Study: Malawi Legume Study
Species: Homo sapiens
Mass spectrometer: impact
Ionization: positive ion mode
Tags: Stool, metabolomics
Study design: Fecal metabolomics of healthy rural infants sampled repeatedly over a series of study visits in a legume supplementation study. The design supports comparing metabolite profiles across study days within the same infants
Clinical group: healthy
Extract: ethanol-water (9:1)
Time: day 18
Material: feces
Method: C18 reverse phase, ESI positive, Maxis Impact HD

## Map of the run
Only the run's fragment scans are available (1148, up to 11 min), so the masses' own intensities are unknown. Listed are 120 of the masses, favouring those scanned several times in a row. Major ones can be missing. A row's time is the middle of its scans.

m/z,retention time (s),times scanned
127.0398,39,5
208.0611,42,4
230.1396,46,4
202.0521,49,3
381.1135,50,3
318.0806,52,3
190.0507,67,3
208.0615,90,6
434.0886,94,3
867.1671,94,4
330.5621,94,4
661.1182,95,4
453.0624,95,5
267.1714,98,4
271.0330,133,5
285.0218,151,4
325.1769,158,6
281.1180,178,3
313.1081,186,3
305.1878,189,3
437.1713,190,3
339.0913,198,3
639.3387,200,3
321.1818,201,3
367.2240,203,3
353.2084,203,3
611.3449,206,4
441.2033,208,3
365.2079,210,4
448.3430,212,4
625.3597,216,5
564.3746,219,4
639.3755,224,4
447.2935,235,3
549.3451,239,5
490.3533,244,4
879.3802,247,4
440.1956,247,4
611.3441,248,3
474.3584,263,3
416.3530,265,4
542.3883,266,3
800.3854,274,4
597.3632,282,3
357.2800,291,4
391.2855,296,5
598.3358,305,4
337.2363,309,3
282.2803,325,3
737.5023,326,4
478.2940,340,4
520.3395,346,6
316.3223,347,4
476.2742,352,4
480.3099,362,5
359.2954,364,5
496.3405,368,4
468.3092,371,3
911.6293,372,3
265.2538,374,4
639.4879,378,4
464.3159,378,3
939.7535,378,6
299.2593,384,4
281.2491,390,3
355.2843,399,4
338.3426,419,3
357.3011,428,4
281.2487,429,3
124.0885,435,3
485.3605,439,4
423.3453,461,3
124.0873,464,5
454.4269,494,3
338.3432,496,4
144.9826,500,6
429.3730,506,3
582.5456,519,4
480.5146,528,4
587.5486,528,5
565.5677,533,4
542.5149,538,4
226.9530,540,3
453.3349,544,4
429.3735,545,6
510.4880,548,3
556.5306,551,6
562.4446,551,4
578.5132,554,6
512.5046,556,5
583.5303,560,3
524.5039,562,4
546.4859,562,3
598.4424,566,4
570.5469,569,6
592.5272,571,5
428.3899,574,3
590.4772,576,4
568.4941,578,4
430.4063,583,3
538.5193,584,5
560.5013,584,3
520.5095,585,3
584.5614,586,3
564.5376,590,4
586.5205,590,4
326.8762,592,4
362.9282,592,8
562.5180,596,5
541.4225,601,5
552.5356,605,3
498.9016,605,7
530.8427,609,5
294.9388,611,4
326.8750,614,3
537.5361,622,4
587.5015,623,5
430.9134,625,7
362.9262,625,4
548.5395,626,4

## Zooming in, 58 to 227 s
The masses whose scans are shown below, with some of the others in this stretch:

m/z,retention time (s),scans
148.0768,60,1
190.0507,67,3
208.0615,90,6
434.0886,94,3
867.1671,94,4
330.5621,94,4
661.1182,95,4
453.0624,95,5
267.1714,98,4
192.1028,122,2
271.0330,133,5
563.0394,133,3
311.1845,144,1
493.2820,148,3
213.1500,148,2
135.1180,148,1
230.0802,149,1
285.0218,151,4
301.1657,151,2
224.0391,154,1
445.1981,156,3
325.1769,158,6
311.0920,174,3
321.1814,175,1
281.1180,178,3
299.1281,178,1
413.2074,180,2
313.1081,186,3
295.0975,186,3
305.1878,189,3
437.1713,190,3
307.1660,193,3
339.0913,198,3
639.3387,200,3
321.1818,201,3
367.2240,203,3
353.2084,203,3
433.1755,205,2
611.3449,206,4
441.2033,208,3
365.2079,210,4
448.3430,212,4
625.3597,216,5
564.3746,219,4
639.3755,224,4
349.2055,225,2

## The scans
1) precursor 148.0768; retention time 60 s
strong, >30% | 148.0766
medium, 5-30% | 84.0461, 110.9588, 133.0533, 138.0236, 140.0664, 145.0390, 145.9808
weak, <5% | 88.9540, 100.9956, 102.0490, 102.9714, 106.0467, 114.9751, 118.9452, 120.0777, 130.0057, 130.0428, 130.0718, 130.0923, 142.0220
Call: Ion formula probably C9H10NO+. A better scan would help confirm this.

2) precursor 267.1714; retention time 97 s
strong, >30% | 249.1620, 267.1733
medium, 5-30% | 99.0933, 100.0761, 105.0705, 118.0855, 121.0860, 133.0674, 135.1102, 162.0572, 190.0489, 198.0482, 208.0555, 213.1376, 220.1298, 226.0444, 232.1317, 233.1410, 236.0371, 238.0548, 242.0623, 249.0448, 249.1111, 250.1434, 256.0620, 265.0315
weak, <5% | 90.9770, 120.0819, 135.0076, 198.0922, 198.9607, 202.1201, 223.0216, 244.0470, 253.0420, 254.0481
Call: Ion formula probably C14H23N2O3+. Estimated probability 0.73.
Peak formulas, by exact mass:
- 99.0933 C5H11N2+
- 100.0761 C5H10NO+
- 105.0705 C8H9+
- 120.0819 C8H10N+
- 121.0860 C5H13O3+
- 249.1620 C14H21N2O2+
- 250.1434 C14H20NO3+
- 267.1733 C14H23N2O3+ precursor

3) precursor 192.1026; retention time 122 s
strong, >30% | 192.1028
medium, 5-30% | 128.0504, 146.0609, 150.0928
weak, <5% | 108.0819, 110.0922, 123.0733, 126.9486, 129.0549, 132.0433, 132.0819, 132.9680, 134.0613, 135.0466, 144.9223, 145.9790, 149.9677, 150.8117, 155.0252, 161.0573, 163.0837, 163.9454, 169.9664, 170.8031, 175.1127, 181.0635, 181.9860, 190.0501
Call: Ion formula C11H14NO2+; adduct and structure open. Estimated probability 0.93.
Peak formulas, by exact mass:
- 108.0819 C7H10N+
- 128.0504 C9H6N+
- 132.0819 C9H10N+
- 134.0613 C8H8NO+
- 146.0609 C9H8NO+
- 150.0928 C9H12NO+
- 192.1028 C11H14NO2+ precursor

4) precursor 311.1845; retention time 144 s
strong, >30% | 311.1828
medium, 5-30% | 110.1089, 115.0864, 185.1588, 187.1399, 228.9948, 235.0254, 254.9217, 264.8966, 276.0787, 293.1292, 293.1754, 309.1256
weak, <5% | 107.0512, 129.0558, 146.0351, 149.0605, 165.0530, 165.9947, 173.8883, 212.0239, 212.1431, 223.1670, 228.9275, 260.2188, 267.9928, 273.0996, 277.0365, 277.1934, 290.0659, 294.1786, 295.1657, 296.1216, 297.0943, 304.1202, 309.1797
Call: Precursor loses H2O to 293.1754. Small ions: 115.0864 C5H11N2O+.

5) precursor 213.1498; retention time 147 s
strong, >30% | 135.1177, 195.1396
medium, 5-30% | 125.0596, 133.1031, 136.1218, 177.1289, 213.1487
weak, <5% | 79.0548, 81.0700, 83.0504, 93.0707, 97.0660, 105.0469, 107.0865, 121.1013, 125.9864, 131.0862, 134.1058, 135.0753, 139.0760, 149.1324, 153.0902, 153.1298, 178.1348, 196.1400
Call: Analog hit: gamma-Decalactone | CCCCCCC1CCC(=O)O1 | [M+H]+ | delta +42.0106 | +C2H2O. Formula C12H20O3, [M+H]+. The link is tentative.
Peak formulas, by exact mass:
- 93.0707 C7H9+
- 97.0660 C6H9O+
- 107.0865 C8H11+
- 135.1177 C10H15+
- 139.0760 C8H11O2+
- 177.1289 C12H17O+
- 195.1396 C12H19O2+
- 213.1487 C12H21O3+ precursor

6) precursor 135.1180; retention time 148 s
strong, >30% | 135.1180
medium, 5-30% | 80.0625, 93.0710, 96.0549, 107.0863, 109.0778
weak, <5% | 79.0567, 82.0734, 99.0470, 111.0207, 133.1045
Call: Ion formula probably C10H15+.

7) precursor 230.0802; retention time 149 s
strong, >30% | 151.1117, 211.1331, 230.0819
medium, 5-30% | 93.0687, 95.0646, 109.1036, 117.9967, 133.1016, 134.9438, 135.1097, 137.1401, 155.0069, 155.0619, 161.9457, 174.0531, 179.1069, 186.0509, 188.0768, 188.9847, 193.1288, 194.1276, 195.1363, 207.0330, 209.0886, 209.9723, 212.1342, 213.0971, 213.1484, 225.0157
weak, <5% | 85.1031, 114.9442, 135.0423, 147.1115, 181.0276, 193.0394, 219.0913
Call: Ion formula probably C11H13NNaO3+. This ion alone may not settle the call. Some main peaks are unassigned, so the spectrum may be mixed.

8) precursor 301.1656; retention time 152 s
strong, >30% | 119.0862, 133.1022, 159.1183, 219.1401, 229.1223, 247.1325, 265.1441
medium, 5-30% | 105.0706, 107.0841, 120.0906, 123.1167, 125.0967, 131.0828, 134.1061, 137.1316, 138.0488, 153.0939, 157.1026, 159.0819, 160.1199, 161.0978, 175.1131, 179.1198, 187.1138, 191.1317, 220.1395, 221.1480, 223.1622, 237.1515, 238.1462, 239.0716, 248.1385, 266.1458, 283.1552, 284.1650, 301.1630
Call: Ion formula probably C15H25O6+. Estimated probability 0.78.
Peak formulas, by exact mass:
- 105.0706 C8H9+
- 119.0862 C9H11+
- 123.1167 C9H15+
- 125.0967 C8H13O+
- 133.1022 C10H13+
- 157.1026 C12H13+
- 159.0819 C11H11O+
- 159.1183 C12H15+
- 161.0978 C11H13O+
- 175.1131 C12H15O+
- 187.1138 C13H15O+
- 219.1401 C14H19O2+
- 229.1223 C15H17O2+
- 237.1515 C14H21O3+
- 247.1325 C15H19O3+
- 265.1441 C15H21O4+
- 283.1552 C15H23O5+
- 301.1630 C15H25O6+ precursor

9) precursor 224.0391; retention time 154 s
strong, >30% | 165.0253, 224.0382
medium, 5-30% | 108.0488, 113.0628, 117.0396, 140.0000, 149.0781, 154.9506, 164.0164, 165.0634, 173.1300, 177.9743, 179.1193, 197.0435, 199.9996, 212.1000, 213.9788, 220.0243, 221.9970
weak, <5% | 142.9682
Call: Candidate ion formulas, none certain: C10H10NO3S+ 0.10.

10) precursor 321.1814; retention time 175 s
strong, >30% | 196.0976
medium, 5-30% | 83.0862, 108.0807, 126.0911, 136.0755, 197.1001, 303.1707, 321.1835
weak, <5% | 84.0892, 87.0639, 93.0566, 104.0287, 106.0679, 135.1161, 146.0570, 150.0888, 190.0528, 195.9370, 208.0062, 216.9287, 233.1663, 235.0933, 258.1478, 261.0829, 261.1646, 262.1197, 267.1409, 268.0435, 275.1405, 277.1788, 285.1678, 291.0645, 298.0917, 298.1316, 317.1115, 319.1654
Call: Ion formula probably C17H25N2O4+. Estimated probability 0.81.
Peak formulas, by exact mass:
- 83.0862 C6H11+
- 108.0807 C7H10N+
- 126.0911 C7H12NO+
- 136.0755 C8H10NO+
- 196.0976 C10H14NO3+
- 303.1707 C17H23N2O3+
- 321.1835 C17H25N2O4+ precursor

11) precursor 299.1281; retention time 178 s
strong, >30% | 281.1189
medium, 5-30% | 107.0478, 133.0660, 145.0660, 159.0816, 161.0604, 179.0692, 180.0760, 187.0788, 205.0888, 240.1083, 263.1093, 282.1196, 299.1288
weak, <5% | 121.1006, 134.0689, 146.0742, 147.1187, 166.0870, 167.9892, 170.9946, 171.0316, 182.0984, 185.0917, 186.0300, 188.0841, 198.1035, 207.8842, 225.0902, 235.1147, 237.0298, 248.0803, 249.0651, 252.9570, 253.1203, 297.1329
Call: Level 3: C18H18O4 | [M+H]+ | Enterolactone or isomer | O=C1OCC(Cc2cccc(O)c2)C1Cc1cccc(O)c1. Class: Lignans, neolignans and related compounds > Furanoid lignans.
Peak formulas, by exact mass:
- 133.0660 C9H9O+
- 145.0660 C10H9O+
- 159.0816 C11H11O+
- 161.0604 C10H9O2+
- 235.1147 C17H15O+
- 263.1093 C18H15O2+
- 281.1189 C18H17O3+
- 299.1288 C18H19O4+ precursor

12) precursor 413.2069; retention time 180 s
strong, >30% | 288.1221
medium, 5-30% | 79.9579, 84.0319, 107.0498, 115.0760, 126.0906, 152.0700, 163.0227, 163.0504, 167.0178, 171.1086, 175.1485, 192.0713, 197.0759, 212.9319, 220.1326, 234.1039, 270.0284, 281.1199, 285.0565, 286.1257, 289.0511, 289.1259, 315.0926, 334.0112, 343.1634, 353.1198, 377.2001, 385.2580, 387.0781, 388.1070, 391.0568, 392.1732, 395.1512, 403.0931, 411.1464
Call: Ion formula probably C23H29N2O5+. A better scan would help confirm this.

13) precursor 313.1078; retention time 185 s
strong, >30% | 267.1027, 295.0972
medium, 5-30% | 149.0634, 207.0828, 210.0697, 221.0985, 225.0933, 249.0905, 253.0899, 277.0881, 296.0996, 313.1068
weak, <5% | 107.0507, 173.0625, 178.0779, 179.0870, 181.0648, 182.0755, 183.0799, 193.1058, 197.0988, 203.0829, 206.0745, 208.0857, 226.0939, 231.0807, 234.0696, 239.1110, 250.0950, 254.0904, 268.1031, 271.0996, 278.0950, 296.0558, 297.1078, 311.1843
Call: C18H17O5+; most likely C18H16O5 as [M+H]+. No structure assigned. Estimated probability 0.86.
Peak formulas, by exact mass:
- 179.0870 C14H11+
- 207.0828 C15H11O+
- 221.0985 C16H13O+
- 225.0933 C15H13O2+
- 249.0905 C17H13O2+
- 267.1027 C17H15O3+
- 277.0881 C18H13O3+
- 295.0972 C18H15O4+
- 313.1068 C18H17O5+ precursor

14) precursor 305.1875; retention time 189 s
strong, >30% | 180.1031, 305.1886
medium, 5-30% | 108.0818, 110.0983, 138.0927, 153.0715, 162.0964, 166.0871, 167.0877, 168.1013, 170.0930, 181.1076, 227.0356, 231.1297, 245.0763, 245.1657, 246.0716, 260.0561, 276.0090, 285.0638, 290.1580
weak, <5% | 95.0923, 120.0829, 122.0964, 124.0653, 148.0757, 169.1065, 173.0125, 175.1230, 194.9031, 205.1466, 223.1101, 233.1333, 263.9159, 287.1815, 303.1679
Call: Ion formula C17H25N2O3+; adduct and structure open. Estimated probability 0.98.
Peak formulas, by exact mass:
- 108.0818 C7H10N+
- 110.0983 C7H12N+
- 122.0964 C8H12N+
- 138.0927 C8H12NO+
- 148.0757 C9H10NO+
- 153.0715 C12H9+
- 166.0871 C9H12NO2+
- 175.1230 C11H15N2+
- 180.1031 C10H14NO2+
- 223.1101 C11H15N2O3+
- 245.1657 C15H21N2O+
- 305.1886 C17H25N2O3+ precursor

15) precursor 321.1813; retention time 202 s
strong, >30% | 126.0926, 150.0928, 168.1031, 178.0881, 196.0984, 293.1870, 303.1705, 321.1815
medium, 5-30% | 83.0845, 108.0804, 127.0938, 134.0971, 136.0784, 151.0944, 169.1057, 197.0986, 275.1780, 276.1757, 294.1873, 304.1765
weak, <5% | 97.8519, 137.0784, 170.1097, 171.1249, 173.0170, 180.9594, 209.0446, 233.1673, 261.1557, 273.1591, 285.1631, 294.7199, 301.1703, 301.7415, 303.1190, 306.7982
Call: Ion formula C17H25N2O4+; adduct and structure open. Estimated probability 1.00.
Peak formulas, by exact mass:
- 108.0804 C7H10N+
- 126.0926 C7H12NO+
- 134.0971 C9H12N+
- 150.0928 C9H12NO+
- 168.1031 C9H14NO2+
- 178.0881 C10H12NO2+
- 196.0984 C10H14NO3+
- 197.0986 C14H13O+
- 275.1780 C16H23N2O2+
- 293.1870 C16H25N2O3+
- 303.1705 C17H23N2O3+
- 321.1815 C17H25N2O4+ precursor

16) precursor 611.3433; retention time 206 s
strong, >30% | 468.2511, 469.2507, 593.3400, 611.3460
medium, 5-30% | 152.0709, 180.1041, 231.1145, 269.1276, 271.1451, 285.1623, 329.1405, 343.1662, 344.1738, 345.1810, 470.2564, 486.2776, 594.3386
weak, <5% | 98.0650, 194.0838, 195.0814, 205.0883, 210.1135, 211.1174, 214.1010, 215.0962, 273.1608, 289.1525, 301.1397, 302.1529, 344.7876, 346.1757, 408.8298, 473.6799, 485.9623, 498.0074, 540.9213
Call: C33H47N4O7+; most likely C33H46N4O7 as [M+H]+. No structure assigned. Estimated probability 0.92.
Peak formulas, by exact mass:
- 152.0709 C8H10NO2+
- 180.1041 C10H14NO2+
- 195.0814 C14H11O+
- 205.0883 C12H13O3+
- 210.1135 C11H16NO3+
- 231.1145 C13H15N2O2+
- 271.1451 C16H19N2O2+
- 273.1608 C16H21N2O2+
- 285.1623 C17H21N2O2+
- 289.1525 C11H21N4O5+
- 301.1397 C13H21N2O6+
- 343.1662 C19H23N2O4+
- 344.1738 C16H26NO7+
- 468.2511 C26H34N3O5+
- 486.2776 C30H36N3O3+
- 593.3400 C33H45N4O6+
- 611.3460 C33H47N4O7+ precursor

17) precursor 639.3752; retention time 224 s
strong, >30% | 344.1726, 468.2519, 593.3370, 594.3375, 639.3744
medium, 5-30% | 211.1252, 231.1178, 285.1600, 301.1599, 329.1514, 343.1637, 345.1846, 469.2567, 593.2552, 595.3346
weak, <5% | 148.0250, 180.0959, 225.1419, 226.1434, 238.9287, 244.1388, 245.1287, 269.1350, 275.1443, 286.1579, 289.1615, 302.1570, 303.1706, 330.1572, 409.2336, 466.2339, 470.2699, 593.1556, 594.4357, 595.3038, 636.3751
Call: C35H51N4O7+; most likely C35H50N4O7 as [M+H]+. No structure assigned. Estimated probability 0.90. Class: Tetrapyrroles and derivatives.
Peak formulas, by exact mass:
- 211.1252 C14H15N2+
- 231.1178 C18H15+
- 245.1287 C14H17N2O2+
- 275.1443 C20H19O+
- 285.1600 C17H21N2O2+
- 301.1599 C22H21O+
- 302.1570 C21H20NO+
- 303.1706 C17H23N2O3+
- 329.1514 C18H21N2O4+
- 343.1637 C14H23N4O6+
- 344.1726 C16H26NO7+
- 468.2519 C26H34N3O5+
- 593.3370 C33H45N4O6+
- 639.3744 C35H51N4O7+ precursor

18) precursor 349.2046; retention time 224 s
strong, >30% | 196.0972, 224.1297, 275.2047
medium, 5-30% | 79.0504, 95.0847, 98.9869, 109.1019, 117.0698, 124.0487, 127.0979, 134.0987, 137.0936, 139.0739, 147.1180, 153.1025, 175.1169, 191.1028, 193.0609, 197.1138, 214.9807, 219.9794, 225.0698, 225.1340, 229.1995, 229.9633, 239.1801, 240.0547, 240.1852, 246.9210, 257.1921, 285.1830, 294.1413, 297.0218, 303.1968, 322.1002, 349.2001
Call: Precursor loses C2H2O3 to 275.2047. Small ions: 147.1180 C11H15+, 109.1019 C8H13+.

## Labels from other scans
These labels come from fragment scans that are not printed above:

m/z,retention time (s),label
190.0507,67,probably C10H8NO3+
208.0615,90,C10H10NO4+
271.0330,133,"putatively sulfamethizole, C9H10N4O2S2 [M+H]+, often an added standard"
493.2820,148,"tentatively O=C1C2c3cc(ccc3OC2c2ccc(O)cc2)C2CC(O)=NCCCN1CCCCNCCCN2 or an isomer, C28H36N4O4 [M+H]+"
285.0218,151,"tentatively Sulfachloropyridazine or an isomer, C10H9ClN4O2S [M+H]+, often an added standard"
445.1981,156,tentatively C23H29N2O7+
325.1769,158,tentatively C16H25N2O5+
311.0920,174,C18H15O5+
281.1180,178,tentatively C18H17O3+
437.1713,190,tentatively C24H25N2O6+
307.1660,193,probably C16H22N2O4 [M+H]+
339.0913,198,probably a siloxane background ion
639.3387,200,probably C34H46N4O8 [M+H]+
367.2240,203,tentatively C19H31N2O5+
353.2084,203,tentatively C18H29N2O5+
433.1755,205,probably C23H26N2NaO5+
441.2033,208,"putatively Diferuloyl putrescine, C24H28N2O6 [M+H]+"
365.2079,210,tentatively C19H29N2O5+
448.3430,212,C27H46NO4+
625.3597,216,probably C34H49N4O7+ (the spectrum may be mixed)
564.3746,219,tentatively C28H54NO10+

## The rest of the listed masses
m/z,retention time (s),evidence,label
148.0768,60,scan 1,tentatively C9H10NO+
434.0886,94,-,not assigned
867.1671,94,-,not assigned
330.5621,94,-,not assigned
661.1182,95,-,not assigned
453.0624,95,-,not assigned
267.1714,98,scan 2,tentatively C14H23N2O3+
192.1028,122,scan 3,C11H14NO2+
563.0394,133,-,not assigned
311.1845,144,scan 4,not assigned
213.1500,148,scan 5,probably C12H20O3 [M+H]+
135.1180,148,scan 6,tentatively C10H15+
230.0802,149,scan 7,tentatively C11H13NNaO3+ (the spectrum may be mixed)
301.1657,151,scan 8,tentatively C15H25O6+
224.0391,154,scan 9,not assigned
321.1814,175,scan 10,tentatively C17H25N2O4+
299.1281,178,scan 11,"tentatively Enterolactone or an isomer, C18H18O4 [M+H]+"
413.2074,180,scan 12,tentatively C23H29N2O5+
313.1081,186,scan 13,probably C18H16O5 [M+H]+
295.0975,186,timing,probably [M+H-H2O]+ of the molecule that gives 313.1081 (C18H16O5)
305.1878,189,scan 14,C17H25N2O3+
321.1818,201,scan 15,C17H25N2O4+
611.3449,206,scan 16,probably C33H46N4O7 [M+H]+
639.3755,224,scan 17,probably C35H50N4O7 [M+H]+
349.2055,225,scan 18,not assigned

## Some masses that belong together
- At 186 s, 2 masses probably come from one molecule, C18H16O5: 313.1081 [M+H]+ and 295.0975 [M+H-H2O]+.